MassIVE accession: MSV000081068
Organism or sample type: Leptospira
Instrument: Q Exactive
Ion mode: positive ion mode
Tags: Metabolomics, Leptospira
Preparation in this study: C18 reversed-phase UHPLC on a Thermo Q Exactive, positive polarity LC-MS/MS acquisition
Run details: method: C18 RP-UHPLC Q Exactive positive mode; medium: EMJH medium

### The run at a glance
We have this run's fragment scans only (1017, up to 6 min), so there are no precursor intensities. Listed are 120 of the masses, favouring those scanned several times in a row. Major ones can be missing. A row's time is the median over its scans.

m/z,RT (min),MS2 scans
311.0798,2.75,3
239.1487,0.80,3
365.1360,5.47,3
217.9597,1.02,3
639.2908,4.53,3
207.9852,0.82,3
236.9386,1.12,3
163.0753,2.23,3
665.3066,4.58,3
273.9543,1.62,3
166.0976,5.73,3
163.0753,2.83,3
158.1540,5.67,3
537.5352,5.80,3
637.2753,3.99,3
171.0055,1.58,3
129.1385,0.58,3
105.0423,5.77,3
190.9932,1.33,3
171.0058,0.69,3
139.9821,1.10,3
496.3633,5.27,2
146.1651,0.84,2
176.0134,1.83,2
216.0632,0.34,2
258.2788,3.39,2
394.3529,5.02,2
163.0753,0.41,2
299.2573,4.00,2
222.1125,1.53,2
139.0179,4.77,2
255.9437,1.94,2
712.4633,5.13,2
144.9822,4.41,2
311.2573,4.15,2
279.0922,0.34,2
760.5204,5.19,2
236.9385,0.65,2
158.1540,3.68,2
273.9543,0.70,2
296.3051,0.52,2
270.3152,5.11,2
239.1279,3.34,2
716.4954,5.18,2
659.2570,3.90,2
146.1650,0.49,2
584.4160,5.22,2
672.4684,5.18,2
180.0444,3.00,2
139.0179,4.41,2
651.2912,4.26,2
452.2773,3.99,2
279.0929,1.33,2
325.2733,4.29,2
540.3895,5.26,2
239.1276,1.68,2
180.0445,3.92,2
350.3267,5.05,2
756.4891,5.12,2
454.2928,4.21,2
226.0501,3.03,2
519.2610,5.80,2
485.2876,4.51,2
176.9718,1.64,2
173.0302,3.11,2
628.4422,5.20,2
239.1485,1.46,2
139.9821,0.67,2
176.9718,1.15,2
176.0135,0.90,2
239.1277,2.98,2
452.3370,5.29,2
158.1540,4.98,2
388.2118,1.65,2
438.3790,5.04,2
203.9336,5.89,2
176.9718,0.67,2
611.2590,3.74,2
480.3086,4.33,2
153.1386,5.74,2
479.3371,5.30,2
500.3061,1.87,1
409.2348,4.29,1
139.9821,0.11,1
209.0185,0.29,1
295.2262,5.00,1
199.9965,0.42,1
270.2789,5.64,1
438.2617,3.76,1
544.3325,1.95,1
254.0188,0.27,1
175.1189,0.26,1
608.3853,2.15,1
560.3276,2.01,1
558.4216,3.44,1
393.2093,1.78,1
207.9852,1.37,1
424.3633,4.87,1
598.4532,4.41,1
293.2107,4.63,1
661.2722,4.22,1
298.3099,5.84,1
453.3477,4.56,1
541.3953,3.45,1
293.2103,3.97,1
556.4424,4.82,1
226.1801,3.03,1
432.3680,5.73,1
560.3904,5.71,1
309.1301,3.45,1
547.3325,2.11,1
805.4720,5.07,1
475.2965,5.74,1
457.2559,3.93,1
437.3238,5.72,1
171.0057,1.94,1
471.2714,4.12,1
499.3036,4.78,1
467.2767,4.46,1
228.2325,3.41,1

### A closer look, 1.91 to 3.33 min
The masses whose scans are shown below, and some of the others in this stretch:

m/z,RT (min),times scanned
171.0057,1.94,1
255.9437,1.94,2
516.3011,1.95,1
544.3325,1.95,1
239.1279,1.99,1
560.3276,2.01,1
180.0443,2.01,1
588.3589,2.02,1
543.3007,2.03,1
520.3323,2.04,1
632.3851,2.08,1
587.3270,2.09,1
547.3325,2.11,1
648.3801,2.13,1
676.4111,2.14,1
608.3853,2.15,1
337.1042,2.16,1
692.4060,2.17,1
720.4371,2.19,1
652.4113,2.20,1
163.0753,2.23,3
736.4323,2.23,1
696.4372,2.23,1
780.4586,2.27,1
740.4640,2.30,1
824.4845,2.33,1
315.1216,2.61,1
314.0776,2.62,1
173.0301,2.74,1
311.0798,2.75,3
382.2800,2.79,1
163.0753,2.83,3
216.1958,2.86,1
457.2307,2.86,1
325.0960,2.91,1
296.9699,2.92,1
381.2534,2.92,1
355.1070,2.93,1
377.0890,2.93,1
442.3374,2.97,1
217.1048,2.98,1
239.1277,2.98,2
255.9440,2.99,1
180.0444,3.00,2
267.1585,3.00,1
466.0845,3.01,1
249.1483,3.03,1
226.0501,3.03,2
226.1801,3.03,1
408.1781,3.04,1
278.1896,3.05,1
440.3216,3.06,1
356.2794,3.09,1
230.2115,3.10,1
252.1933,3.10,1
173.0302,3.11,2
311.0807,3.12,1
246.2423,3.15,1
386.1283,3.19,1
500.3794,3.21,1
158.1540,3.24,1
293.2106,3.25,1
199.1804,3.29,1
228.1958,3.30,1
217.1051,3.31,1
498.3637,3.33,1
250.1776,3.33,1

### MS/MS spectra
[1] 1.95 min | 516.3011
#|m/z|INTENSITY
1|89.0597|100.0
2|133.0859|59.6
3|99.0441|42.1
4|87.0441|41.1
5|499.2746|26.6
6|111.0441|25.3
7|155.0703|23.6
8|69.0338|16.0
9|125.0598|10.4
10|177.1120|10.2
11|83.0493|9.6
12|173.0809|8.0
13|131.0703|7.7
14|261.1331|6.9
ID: Best ion formula, uncertain: C22H46NO12+.
Candidates for C22H42O12 [M+NH4]+, with the chance of each: OCCOCCOCCOCCOC1COC2C(OCCOCCOCCOCCO)COC12: 0.28 | O=C(CCCCC(=O)OCCOCCOCCOCCO)OCCOCCOCCOCCO: 0.06 | OCCOCCOCCOCCOCCOC1COC2C(OCCOCCOCCO)COC12 (in silico): 0.03 | none of these: 0.63
Fragment ions: 69.0338 = C4H5O+ | 83.0493 = C5H7O+ | 87.0441 = C4H7O2+ | 89.0597 = C4H9O2+ | 99.0441 = C5H7O2+ | 111.0441 = C6H7O2+ | 125.0598 = C7H9O2+ | 131.0703 = C6H11O3+ | 133.0859 = C6H13O3+ | 155.0703 = C8H11O3+ | 173.0809 = C8H13O4+ | 177.1120 = C8H17O4+ | 261.1331 = C12H21O6+ | 499.2746 = C22H43O12+ (NH3 lost)

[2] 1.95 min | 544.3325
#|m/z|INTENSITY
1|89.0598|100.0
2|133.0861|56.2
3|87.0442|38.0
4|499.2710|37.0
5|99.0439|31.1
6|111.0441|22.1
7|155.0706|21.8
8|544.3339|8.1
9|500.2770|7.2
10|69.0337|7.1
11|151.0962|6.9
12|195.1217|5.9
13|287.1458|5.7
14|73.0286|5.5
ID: Best ion formula, uncertain: C24H50NO12+.
Fragment ions: 69.0337 = C4H5O+ | 73.0286 = C3H5O2+ | 87.0442 = C4H7O2+ | 89.0598 = C4H9O2+ | 99.0439 = C5H7O2+ | 111.0441 = C6H7O2+ | 133.0861 = C6H13O3+ | 151.0962 = C6H15O4+ | 155.0706 = C8H11O3+ | 544.3339 = C24H50NO12+ precursor

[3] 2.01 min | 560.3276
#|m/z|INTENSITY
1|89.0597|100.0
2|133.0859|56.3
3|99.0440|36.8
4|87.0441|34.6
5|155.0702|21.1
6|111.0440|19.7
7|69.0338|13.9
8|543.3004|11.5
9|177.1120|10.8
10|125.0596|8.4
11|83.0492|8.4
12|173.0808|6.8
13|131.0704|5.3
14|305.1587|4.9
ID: Ion C24H50NO13+, likely [M+NH4]+ of C24H46O13; structure open.
Fragment ions: 69.0338 = C4H5O+ | 83.0492 = C5H7O+ | 87.0441 = C4H7O2+ | 89.0597 = C4H9O2+ | 99.0440 = C5H7O2+ | 111.0440 = C6H7O2+ | 125.0596 = C7H9O2+ | 131.0704 = C6H11O3+ | 133.0859 = C6H13O3+ | 155.0702 = C8H11O3+ | 173.0808 = C8H13O4+ | 177.1120 = C8H17O4+ | 305.1587 = C14H25O7+ | 543.3004 = C24H47O13+ (NH3 lost)

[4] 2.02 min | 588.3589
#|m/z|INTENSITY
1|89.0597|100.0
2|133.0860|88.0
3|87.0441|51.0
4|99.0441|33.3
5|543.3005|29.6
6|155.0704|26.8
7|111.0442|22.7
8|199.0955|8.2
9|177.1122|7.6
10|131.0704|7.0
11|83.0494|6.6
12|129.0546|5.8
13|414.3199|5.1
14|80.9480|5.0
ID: Ion C26H54NO13+, likely [M+NH4]+ of C26H50O13; structure open.
Fragment ions: 83.0494 = C5H7O+ | 87.0441 = C4H7O2+ | 89.0597 = C4H9O2+ | 99.0441 = C5H7O2+ | 111.0442 = C6H7O2+ | 129.0546 = C6H9O3+ | 131.0704 = C6H11O3+ | 133.0860 = C6H13O3+ | 155.0704 = C8H11O3+ | 177.1122 = C8H17O4+ | 543.3005 = C24H47O13+ (C2H7N lost)

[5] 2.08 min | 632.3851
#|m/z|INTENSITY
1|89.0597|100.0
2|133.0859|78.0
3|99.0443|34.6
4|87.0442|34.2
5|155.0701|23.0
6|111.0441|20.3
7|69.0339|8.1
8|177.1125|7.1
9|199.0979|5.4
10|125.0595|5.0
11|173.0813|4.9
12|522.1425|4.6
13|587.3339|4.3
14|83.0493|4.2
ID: Best ion formula, uncertain: C28H58NO14+.
Fragment ions: 69.0339 = C4H5O+ | 83.0493 = C5H7O+ | 87.0442 = C4H7O2+ | 89.0597 = C4H9O2+ | 99.0443 = C5H7O2+ | 111.0441 = C6H7O2+ | 125.0595 = C7H9O2+ | 133.0859 = C6H13O3+ | 155.0701 = C8H11O3+ | 173.0813 = C8H13O4+ | 177.1125 = C8H17O4+

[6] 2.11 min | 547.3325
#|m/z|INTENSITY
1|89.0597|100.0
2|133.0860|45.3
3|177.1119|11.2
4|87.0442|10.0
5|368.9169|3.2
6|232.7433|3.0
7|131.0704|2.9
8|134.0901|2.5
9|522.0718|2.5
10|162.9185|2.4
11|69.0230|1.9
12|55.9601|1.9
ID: Likely dodecaethylene glycol, OCCOCCOCCOCCOCCOCCOCCOCCOCCOCCOCCOCCO (C24H50O13, [M+H]+).
Candidates for C24H50O13 [M+H]+, with the chance of each: dodecaethylene glycol, OCCOCCOCCOCCOCCOCCOCCOCCOCCOCCOCCOCCO: 0.84 | none of these: 0.16
Fragment ions: 87.0442 = C4H7O2+ | 89.0597 = C4H9O2+ from *CCOCCO | 133.0860 = C6H13O3+ from *CCOCCOCCO | 177.1119 = C8H17O4+ from *CCOCCOCCOCCO

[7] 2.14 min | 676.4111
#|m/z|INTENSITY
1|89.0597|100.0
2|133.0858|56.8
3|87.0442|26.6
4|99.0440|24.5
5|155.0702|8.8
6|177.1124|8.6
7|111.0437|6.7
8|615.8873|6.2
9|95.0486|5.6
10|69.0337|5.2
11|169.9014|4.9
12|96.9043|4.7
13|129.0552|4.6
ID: Best ion formula, uncertain: C30H62NO15+.
Candidates for C30H58O15 [M+NH4]+, with the chance of each: CCOCCOCCOCCOCCOCCOC1COC2C(OCCOCCOCCOCCOCCOCCO)COC12 (in silico): 0.12 | none of these: 0.88
Fragment ions: 69.0337 = C4H5O+ | 87.0442 = C4H7O2+ | 89.0597 = C4H9O2+ | 95.0486 = C6H7O+ | 99.0440 = C5H7O2+ | 111.0437 = C6H7O2+ | 129.0552 = C6H9O3+ | 133.0858 = C6H13O3+ | 155.0702 = C8H11O3+ | 177.1124 = C8H17O4+

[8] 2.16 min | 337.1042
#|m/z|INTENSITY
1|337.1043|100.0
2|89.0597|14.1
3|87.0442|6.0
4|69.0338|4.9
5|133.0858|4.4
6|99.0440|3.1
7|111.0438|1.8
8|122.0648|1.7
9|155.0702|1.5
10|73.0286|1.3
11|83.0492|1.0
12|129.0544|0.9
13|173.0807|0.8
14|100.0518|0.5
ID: Ranked ion formulas (unconfirmed): C13H22O8P+ 0.54; C18H18NaO5+ 0.31; C15H17N2O7+ 0.13. If C13H22O8P+: fragments: 173.0807 C8H13O4+, 155.0702 C8H11O3+, 133.0858 C6H13O3+, 129.0544 C6H9O3+, 111.0438 C6H7O2+, 99.0440 C5H7O2+, 89.0597 C4H9O2+, 87.0442 C4H7O2+, 83.0492 C5H7O+, 73.0286 C3H5O2+, 69.0338 C4H5O+.

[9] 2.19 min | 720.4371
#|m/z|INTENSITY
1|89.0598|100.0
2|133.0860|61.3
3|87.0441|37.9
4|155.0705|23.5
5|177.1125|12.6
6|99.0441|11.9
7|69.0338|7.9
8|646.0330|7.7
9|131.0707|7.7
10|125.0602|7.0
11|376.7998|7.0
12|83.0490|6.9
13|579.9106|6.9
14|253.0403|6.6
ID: Best ion formula, uncertain: C32H66NO16+. This spectrum alone may not be enough to confirm it.
Fragment ions: 69.0338 = C4H5O+ | 83.0490 = C5H7O+ | 87.0441 = C4H7O2+ | 89.0598 = C4H9O2+ | 99.0441 = C5H7O2+ | 125.0602 = C7H9O2+ | 131.0707 = C6H11O3+ | 133.0860 = C6H13O3+ | 155.0705 = C8H11O3+ | 177.1125 = C8H17O4+

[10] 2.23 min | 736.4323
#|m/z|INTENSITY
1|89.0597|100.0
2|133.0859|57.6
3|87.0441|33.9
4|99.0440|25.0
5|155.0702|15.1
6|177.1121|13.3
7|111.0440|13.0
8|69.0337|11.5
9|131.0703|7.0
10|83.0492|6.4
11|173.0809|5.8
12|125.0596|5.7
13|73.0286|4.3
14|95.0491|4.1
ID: Ion C32H66NO17+, likely [M+NH4]+ of C32H62O17; structure open.
Candidates for C32H62O17 [M+NH4]+, with the chance of each: OCCOCCOCCOCCOCCOCCOCCOC1COC2C(OCCOCCOCCOCCOCCOCCO)COC12 (in silico): 0.12 | none of these: 0.88
Fragment ions: 69.0337 = C4H5O+ | 73.0286 = C3H5O2+ | 83.0492 = C5H7O+ | 87.0441 = C4H7O2+ | 89.0597 = C4H9O2+ | 95.0491 = C6H7O+ | 99.0440 = C5H7O2+ | 111.0440 = C6H7O2+ | 125.0596 = C7H9O2+ | 131.0703 = C6H11O3+ | 133.0859 = C6H13O3+ | 155.0702 = C8H11O3+ | 173.0809 = C8H13O4+ | 177.1121 = C8H17O4+

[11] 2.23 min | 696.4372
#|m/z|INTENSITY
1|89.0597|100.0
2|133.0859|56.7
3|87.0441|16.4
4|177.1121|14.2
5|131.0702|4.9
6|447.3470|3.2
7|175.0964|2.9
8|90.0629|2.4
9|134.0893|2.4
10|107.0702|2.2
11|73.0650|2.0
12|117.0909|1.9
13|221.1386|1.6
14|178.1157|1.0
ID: Likely HO-PEG15-OH, OCCOCCOCCOCCOCCOCCOCCOCCOCCOCCOCCOCCOCCOCCOCCO (C30H62O16, [M+NH4]+). Class: Organooxygen compounds.
Candidates for C30H62O16 [M+NH4]+, with the chance of each: HO-PEG15-OH, OCCOCCOCCOCCOCCOCCOCCOCCOCCOCCOCCOCCOCCOCCOCCO: 0.89 | none of these: 0.11
Fragment ions: 87.0441 = C4H7O2+ | 89.0597 = C4H9O2+ from *CCOCCO | 131.0702 = C6H11O3+ | 133.0859 = C6H13O3+ from *CCOCCOCCO | 177.1121 = C8H17O4+ from *CCOCCOCCOCCO

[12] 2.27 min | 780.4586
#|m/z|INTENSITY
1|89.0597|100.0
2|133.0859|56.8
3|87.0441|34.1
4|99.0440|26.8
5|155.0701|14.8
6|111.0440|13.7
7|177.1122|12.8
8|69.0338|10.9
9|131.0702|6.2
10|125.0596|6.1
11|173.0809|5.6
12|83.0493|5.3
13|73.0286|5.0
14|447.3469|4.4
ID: Fragments with one fitting formula: 173.0809 C8H13O4+, 155.0701 C8H11O3+, 133.0859 C6H13O3+, 131.0702 C6H11O3+, 125.0596 C7H9O2+, 111.0440 C6H7O2+, 99.0440 C5H7O2+, 89.0597 C4H9O2+, 87.0441 C4H7O2+, 83.0493 C5H7O+, 69.0338 C4H5O+.

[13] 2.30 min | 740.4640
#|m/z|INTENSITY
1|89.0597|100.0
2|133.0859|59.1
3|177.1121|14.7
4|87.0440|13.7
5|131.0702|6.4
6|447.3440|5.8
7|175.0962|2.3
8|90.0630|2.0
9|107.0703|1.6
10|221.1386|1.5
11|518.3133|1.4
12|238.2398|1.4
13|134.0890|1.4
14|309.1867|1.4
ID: Likely HO-PEG16-OH, OCCOCCOCCOCCOCCOCCOCCOCCOCCOCCOCCOCCOCCOCCOCCOCCO (C32H66O17, [M+NH4]+).
Candidates for C32H66O17 [M+NH4]+, with the chance of each: HO-PEG16-OH, OCCOCCOCCOCCOCCOCCOCCOCCOCCOCCOCCOCCOCCOCCOCCOCCO: 0.84 | none of these: 0.16
Fragment ions: 87.0440 = C4H7O2+ | 89.0597 = C4H9O2+ from *CCOCCO | 131.0702 = C6H11O3+ | 133.0859 = C6H13O3+ from *CCOCCOCCO | 177.1121 = C8H17O4+ from *CCOCCOCCOCCO

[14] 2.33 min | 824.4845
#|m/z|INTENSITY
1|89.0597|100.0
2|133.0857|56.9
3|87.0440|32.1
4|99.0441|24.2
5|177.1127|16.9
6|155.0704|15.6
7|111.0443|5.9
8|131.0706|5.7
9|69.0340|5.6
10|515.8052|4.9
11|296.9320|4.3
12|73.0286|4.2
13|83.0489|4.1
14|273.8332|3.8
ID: Best ion formula, uncertain: C36H74NO19+.
Candidates for C36H70O19 [M+NH4]+, with the chance of each: OCCOCCOCCOCCOCCOCCOCCOCCOC1COC2C(OCCOCCOCCOCCOCCOCCOCCO)COC12 (in silico): 0.09 | OCCOCCOCCOCCOCCOCCOCCOCCOCCOC1COC2C(OCCOCCOCCOCCOCCOCCO)COC12 (in silico): 0.03 | none of these: 0.88
Fragment ions: 69.0340 = C4H5O+ | 73.0286 = C3H5O2+ | 83.0489 = C5H7O+ | 87.0440 = C4H7O2+ | 89.0597 = C4H9O2+ | 99.0441 = C5H7O2+ | 111.0443 = C6H7O2+ | 131.0706 = C6H11O3+ | 133.0857 = C6H13O3+ | 155.0704 = C8H11O3+ | 177.1127 = C8H17O4+

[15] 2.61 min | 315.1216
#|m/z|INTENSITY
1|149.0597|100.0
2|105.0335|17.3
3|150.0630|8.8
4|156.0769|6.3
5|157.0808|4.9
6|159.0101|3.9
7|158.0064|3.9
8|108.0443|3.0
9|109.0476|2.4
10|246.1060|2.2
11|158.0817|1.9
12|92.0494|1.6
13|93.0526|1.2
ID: Fragments with one fitting formula: 156.0769 C6H10N3O2+. Ranked ion formulas (unconfirmed): C12H20N4O4P+ 0.09.

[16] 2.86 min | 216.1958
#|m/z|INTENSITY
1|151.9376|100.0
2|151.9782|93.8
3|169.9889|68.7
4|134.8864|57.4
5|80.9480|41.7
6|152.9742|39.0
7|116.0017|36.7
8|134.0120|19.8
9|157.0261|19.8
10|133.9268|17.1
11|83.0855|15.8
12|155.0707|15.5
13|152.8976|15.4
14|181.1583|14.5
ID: Composition C12H26NO2+; not identified further. A better scan would help confirm this. Some main peaks are unassigned, so the spectrum may be mixed.

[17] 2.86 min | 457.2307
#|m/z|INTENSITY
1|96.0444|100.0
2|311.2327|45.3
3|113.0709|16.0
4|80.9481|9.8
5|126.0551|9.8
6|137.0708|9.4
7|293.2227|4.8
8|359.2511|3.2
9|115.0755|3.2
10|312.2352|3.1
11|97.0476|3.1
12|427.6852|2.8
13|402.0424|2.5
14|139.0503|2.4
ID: Fragments with one fitting formula: 137.0708 C7H9N2O+, 126.0551 C6H8NO2+, 113.0709 C5H9N2O+, 96.0444 C5H6NO+. Ranked ion formulas (unconfirmed): C23H34N2NaO6+ 0.08.

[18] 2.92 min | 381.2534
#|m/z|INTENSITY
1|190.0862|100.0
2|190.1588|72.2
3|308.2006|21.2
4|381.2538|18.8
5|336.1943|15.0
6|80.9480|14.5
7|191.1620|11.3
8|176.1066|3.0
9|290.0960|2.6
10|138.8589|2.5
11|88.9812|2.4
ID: Tentatively CCC(Cc1ccc(C)cc1)(C(=O)c1ccc(N2CCOCC2)cc1)N(C)C (C24H32N2O2, [M+H]+). Class: Oxazinanes.
Candidates for C24H32N2O2 [M+H]+, with the chance of each: CCC(Cc1ccc(C)cc1)(C(=O)c1ccc(N2CCOCC2)cc1)N(C)C: 0.58 | CCC(Cc1ccccc1C)(C(=O)c1ccc(N2CCOCC2)cc1)N(C)C: 0.04 | none of these: 0.38
Fragment ions: 190.0862 = C11H12NO2+ (C13H21N lost) | 190.1588 = C13H20N+ (C11H13NO2 lost) | 308.2006 = C21H26NO+ (C3H7NO lost) | 381.2538 = C24H33N2O2+ precursor

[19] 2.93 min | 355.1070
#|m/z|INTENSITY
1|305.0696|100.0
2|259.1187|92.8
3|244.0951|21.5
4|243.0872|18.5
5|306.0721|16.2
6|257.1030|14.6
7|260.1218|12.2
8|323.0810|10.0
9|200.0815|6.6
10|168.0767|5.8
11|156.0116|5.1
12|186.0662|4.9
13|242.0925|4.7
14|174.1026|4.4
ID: Ion C14H19N4O5S+, likely [M+H]+ of C14H18N4O5S; structure open.
Fragment ions: 156.0116 = C6H6NO2S+ (C8H13N3O3 lost) | 168.0767 = C7H10N3O2+ (C7H9NO3S lost) | 174.1026 = C10H12N3+ (C4H7NO5S lost) | 186.0662 = C10H8N3O+ (C4H11NO4S lost) | 200.0815 = C11H10N3O+ (C3H9NO4S lost) | 242.0925 = C13H12N3O2+ | 243.0872 = C12H11N4O2+ | 244.0951 = C12H12N4O2+• | 257.1030 = C13H13N4O2+ | 259.1187 = C13H15N4O2+ (CH4O3S lost) | 305.0696 = C13H13N4O3S+ | 323.0810 = C13H15N4O4S+ (CH4O lost)

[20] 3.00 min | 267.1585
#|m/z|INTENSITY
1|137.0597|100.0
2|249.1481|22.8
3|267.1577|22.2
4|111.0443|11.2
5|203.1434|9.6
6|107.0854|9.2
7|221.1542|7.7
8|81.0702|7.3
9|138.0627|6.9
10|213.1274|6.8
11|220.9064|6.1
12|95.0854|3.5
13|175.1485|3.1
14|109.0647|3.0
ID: Composition C15H23O4+; not identified further.
Fragment ions: 81.0702 = C6H9+ (C9H14O4 lost) | 107.0854 = C8H11+ (C7H12O4 lost) | 111.0443 = C6H7O2+ (C9H16O2 lost) | 137.0597 = C8H9O2+ (C7H14O2 lost) | 203.1434 = C14H19O+ (CH2O2 + H2O lost) | 213.1274 = C15H17O+ (3 H2O lost) | 221.1542 = C14H21O2+ (CH2O2 lost) | 249.1481 = C15H21O3+ (H2O lost) | 267.1577 = C15H23O4+ precursor

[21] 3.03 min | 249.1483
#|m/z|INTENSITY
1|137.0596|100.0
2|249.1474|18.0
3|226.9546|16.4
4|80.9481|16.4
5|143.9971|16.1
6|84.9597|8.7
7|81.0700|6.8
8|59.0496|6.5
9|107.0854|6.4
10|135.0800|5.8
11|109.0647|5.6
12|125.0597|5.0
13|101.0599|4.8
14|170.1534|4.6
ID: Composition C15H21O3+; not identified further.
Fragment ions: 59.0496 = C3H7O+ (C12H14O2 lost) | 81.0700 = C6H9+ (C9H12O3 lost) | 101.0599 = C5H9O2+ (C10H12O lost) | 107.0854 = C8H11+ (C7H10O3 lost) | 109.0647 = C7H9O+ (C8H12O2 lost) | 125.0597 = C7H9O2+ (C8H12O lost) | 135.0800 = C9H11O+ (C6H10O2 lost) | 137.0596 = C8H9O2+ (C7H12O lost) | 249.1474 = C15H21O3+ precursor

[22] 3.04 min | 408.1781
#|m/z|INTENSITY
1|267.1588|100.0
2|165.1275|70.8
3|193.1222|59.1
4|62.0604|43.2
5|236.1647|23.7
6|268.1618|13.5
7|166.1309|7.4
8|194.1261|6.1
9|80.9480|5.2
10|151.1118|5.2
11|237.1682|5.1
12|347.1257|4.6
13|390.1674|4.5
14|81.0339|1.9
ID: Precursor loses C2H8NO4P to 267.1588. Fragments with one fitting formula: 165.1275 C11H17O+, 151.1118 C10H15O+, 62.0604 C2H8NO+. Ranked ion formulas (unconfirmed): C22H27NNaO5+ 0.21.

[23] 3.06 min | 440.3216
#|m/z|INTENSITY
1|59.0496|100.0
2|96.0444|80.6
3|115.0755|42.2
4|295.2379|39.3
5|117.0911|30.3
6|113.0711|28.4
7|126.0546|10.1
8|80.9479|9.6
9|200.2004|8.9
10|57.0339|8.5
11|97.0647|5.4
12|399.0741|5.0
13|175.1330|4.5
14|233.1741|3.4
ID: Composition C21H46NO8+; not identified further. A better scan would help confirm this.
Fragment ions: 57.0339 = C3H5O+ | 59.0496 = C3H7O+ | 97.0647 = C6H9O+ | 115.0755 = C6H11O2+ | 117.0911 = C6H13O2+ | 175.1330 = C9H19O3+ | 200.2004 = C12H26NO+

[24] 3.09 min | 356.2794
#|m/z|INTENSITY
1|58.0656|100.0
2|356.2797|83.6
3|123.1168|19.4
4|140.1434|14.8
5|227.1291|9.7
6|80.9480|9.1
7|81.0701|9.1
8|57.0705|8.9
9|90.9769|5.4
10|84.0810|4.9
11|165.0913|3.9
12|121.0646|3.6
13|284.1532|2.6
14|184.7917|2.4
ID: Ion C20H38NO4+, likely [M+H]+ of C20H37NO4; structure open. Class: Fatty Acyls.
Candidates for C20H37NO4 [M+H]+, with the chance of each: COC(=O)CCCCCCCCC(=O)OC1CC(C)(C)NC(C)(C)C1 (in silico): 0.11 | CCC(C)(CC(C)(C)C(=O)OC)C(=O)OC1CC(C)(C)NC(C)(C)C1: 0.03 | none of these: 0.86
Fragment ions: 57.0705 = C4H9+ | 58.0656 = C3H8N+ | 81.0701 = C6H9+ | 84.0810 = C5H10N+ | 123.1168 = C9H15+ | 140.1434 = C9H18N+ | 356.2797 = C20H38NO4+ precursor

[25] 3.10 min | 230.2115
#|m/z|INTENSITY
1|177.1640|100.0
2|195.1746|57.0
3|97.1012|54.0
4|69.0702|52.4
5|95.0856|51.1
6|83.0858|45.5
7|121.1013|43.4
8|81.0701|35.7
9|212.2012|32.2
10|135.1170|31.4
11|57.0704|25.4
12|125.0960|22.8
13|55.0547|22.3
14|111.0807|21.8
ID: Composition C13H28NO2+; not identified further. Class: Fatty Acyls.
Fragment ions: 55.0547 = C4H7+ (C9H21NO2 lost) | 57.0704 = C4H9+ (C9H19NO2 lost) | 69.0702 = C5H9+ (C8H19NO2 lost) | 81.0701 = C6H9+ | 83.0858 = C6H11+ (C7H17NO2 lost) | 95.0856 = C7H11+ | 97.1012 = C7H13+ (C6H15NO2 lost) | 111.0807 = C7H11O+ | 121.1013 = C9H13+ | 125.0960 = C8H13O+ | 135.1170 = C10H15+ | 177.1640 = C13H21+ (2 H2O + NH3 lost) | 195.1746 = C13H23O+ (H2O + NH3 lost) | 212.2012 = C13H26NO+ (H2O lost)

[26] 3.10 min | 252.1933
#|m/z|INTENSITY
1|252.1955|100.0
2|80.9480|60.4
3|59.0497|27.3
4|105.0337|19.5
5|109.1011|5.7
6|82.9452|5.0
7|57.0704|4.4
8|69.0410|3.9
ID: Fragments with one fitting formula: 59.0497 C3H7O+, 57.0704 C4H9+.

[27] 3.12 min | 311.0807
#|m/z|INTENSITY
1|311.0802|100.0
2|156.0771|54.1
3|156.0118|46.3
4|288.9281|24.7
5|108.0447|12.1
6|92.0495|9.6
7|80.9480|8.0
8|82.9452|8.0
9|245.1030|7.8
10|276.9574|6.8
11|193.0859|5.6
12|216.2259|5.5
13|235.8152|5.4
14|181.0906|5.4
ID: Likely Sulfadimethoxine, COc1cc(NS(=O)(=O)c2ccc(N)cc2)nc(OC)n1 (C12H14N4O4S, [M+H]+).
Candidates for C12H14N4O4S [M+H]+, with the chance of each: Sulfadimethoxine, COc1cc(NS(=O)(=O)c2ccc(N)cc2)nc(OC)n1: 0.71 | Sulfadoxine, COc1ncnc(NS(=O)(=O)c2ccc(N)cc2)c1OC: 0.12 | sulphamoprine, COc1cc(OC)nc(NS(=O)(=O)c2ccc(N)cc2)n1: 0.08 | none of these: 0.09
Fragment ions: 92.0495 = C6H6N+ from *c1ccc(N)cc1 | 108.0447 = C6H6NO+ | 156.0118 = C6H6NO2S+ from *S(=O)(=O)c1ccc(N)cc1 | 156.0771 = C6H10N3O2+ from *Nc1cc(OC)nc(OC)n1 | 245.1030 = C12H13N4O2+ (H2O2S lost) | 311.0802 = C12H15N4O4S+ precursor

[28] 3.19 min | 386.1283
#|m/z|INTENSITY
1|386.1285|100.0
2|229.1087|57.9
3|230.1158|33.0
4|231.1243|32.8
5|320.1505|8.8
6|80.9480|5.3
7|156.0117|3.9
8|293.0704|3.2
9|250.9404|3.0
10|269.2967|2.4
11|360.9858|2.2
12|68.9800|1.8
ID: Ion C18H20N5O3S+, likely [M+H]+ of C18H19N5O3S; structure open.
Candidates for C18H19N5O3S [M+H]+, with the chance of each: Nc1ccc(S(=O)(=O)Nc2nc3ccccc3nc2N2CCOCC2)cc1: 0.11 | none of these: 0.89
Fragment ions: 156.0117 = C6H6NO2S+ | 229.1087 = C12H13N4O+ (C6H7NO2S lost) | 230.1158 = C12H14N4O+• | 231.1243 = C12H15N4O+ (C6H5NO2S lost) | 293.0704 = C12H13N4O3S+ (C6H7N lost) | 320.1505 = C18H18N5O+ (H2O2S lost) | 386.1285 = C18H20N5O3S+ precursor

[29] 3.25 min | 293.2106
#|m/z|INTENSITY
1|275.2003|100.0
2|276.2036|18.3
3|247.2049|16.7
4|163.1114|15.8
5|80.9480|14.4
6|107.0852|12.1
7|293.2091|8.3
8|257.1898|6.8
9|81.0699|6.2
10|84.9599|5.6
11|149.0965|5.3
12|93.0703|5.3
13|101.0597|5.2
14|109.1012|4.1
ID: Composition C18H29O3+; not identified further.
Fragment ions: 81.0699 = C6H9+ | 93.0703 = C7H9+ | 101.0597 = C5H9O2+ (C13H20O lost) | 107.0852 = C8H11+ (C10H18O3 lost) | 109.1012 = C8H13+ (C10H16O3 lost) | 149.0965 = C10H13O+ (C8H16O2 lost) | 163.1114 = C11H15O+ (C7H14O2 lost) | 247.2049 = C17H27O+ (CH2O2 lost) | 257.1898 = C18H25O+ (2 H2O lost) | 275.2003 = C18H27O2+ (H2O lost) | 293.2091 = C18H29O3+ precursor

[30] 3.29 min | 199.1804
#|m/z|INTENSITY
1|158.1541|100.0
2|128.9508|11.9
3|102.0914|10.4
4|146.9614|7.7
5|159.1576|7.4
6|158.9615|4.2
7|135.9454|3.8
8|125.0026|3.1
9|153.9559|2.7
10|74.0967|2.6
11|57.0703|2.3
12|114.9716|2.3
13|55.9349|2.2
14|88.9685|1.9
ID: Best ion formula, uncertain: C11H23N2O+. Another ion of the same compound would help confirm this.
Fragment ions: 102.0914 = C5H12NO+ (C6H11N lost) | 158.1541 = C9H20NO+ (C2H3N lost)

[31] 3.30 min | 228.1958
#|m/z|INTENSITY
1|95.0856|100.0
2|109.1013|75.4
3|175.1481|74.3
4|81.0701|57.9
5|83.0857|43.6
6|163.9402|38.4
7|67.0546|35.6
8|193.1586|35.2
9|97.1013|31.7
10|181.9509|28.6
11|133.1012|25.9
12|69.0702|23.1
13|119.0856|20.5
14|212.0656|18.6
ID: Composition C13H26NO2+; not identified further.
Fragment ions: 67.0546 = C5H7+ (C8H19NO2 lost) | 69.0702 = C5H9+ (C8H17NO2 lost) | 81.0701 = C6H9+ (C7H17NO2 lost) | 83.0857 = C6H11+ (C7H15NO2 lost) | 95.0856 = C7H11+ (C6H15NO2 lost) | 97.1013 = C7H13+ (C6H13NO2 lost) | 109.1013 = C8H13+ (C5H13NO2 lost) | 119.0856 = C9H11+ | 133.1012 = C10H13+ | 175.1481 = C13H19+ (2 H2O + NH3 lost) | 193.1586 = C13H21O+ (H2O + NH3 lost)

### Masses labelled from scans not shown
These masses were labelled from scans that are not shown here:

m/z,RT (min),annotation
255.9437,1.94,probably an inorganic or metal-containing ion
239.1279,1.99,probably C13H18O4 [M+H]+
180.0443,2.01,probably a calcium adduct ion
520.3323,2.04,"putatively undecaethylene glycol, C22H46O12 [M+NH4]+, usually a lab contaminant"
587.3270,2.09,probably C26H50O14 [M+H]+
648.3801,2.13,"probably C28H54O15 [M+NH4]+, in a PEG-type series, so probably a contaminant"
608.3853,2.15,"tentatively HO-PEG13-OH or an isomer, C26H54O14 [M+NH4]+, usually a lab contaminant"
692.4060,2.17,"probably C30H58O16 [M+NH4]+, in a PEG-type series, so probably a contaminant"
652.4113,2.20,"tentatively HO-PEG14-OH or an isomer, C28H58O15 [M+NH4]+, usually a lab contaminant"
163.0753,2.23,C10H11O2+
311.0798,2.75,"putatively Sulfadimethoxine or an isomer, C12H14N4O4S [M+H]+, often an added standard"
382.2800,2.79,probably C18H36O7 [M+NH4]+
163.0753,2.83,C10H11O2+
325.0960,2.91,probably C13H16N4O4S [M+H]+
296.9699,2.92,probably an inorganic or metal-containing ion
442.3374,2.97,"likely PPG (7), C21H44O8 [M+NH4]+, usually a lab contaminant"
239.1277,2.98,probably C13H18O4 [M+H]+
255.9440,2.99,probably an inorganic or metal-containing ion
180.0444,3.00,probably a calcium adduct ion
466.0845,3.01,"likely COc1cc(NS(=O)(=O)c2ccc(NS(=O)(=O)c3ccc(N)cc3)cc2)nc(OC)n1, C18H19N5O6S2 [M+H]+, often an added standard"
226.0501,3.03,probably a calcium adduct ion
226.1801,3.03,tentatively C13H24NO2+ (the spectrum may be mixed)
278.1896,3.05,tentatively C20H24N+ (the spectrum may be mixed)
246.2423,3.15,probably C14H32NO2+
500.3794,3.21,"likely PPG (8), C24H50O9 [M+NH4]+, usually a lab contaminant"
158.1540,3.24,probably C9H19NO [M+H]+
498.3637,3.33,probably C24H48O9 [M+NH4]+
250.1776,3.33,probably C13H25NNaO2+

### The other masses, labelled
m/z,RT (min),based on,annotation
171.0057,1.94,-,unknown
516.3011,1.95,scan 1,"tentatively C22H46NO12+, in a PEG-type series, so probably a contaminant"
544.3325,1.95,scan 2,"tentatively C24H50NO12+, in a PEG-type series, so probably a contaminant"
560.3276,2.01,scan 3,"probably C24H46O13 [M+NH4]+, in a PEG-type series, so probably a contaminant"
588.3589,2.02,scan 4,"probably C26H50O13 [M+NH4]+, in a PEG-type series, so probably a contaminant"
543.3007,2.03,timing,"probably [M+H]+ of the molecule that gives 560.3276 (C24H46O13), in a PEG-type series, so probably a contaminant"
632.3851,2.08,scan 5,"tentatively C28H58NO14+, in a PEG-type series, so probably a contaminant"
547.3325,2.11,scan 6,"likely dodecaethylene glycol, C24H50O13 [M+H]+, usually a lab contaminant"
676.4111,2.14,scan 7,"tentatively C30H62NO15+, in a PEG-type series, so probably a contaminant"
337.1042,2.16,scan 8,unknown
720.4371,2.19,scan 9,"tentatively C32H66NO16+, in a PEG-type series, so probably a contaminant"
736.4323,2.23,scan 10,"probably C32H62O17 [M+NH4]+, in a PEG-type series, so probably a contaminant"
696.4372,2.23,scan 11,"likely HO-PEG15-OH, C30H62O16 [M+NH4]+, usually a lab contaminant"
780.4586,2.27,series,"likely a PEG-type polymer or detergent, in a series with steps of C2H4O"
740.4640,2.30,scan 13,"likely HO-PEG16-OH, C32H66O17 [M+NH4]+, usually a lab contaminant"
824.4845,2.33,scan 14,"tentatively C36H74NO19+, in a PEG-type series, so probably a contaminant"
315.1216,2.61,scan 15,unknown
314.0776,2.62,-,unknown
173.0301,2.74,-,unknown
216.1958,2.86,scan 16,probably C12H26NO2+ (the spectrum may be mixed)
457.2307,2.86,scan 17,unknown
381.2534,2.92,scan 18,"tentatively CCC(Cc1ccc(C)cc1)(C(=O)c1ccc(N2CCOCC2)cc1)N(C)C, C24H32N2O2 [M+H]+, usually a lab contaminant"
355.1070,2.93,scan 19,probably C14H18N4O5S [M+H]+
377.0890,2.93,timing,probably [M+Na]+ of the molecule that gives 355.1070 (C14H18N4O5S)
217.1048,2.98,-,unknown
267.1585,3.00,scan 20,C15H23O4+
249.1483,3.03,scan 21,C15H21O3+
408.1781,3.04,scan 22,unknown
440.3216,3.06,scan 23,probably C21H46NO8+
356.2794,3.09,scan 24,probably C20H37NO4 [M+H]+
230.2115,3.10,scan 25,C13H28NO2+
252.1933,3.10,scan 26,unknown
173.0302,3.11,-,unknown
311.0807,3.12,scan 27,"likely Sulfadimethoxine, C12H14N4O4S [M+H]+, often an added standard"
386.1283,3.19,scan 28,probably C18H19N5O3S [M+H]+
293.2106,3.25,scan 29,C18H29O3+
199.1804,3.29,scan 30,tentatively C11H23N2O+
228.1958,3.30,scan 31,C13H26NO2+
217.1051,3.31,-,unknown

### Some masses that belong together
- At 2.01 min, 2 masses probably come from one molecule, C24H46O13, in a PEG-type series, so probably a contaminant: 560.3276 [M+NH4]+ and 543.3007 [M+H]+.
- At 2.93 min, 2 masses probably come from one molecule, C14H18N4O5S: 355.1070 [M+H]+ and 377.0890 [M+Na]+.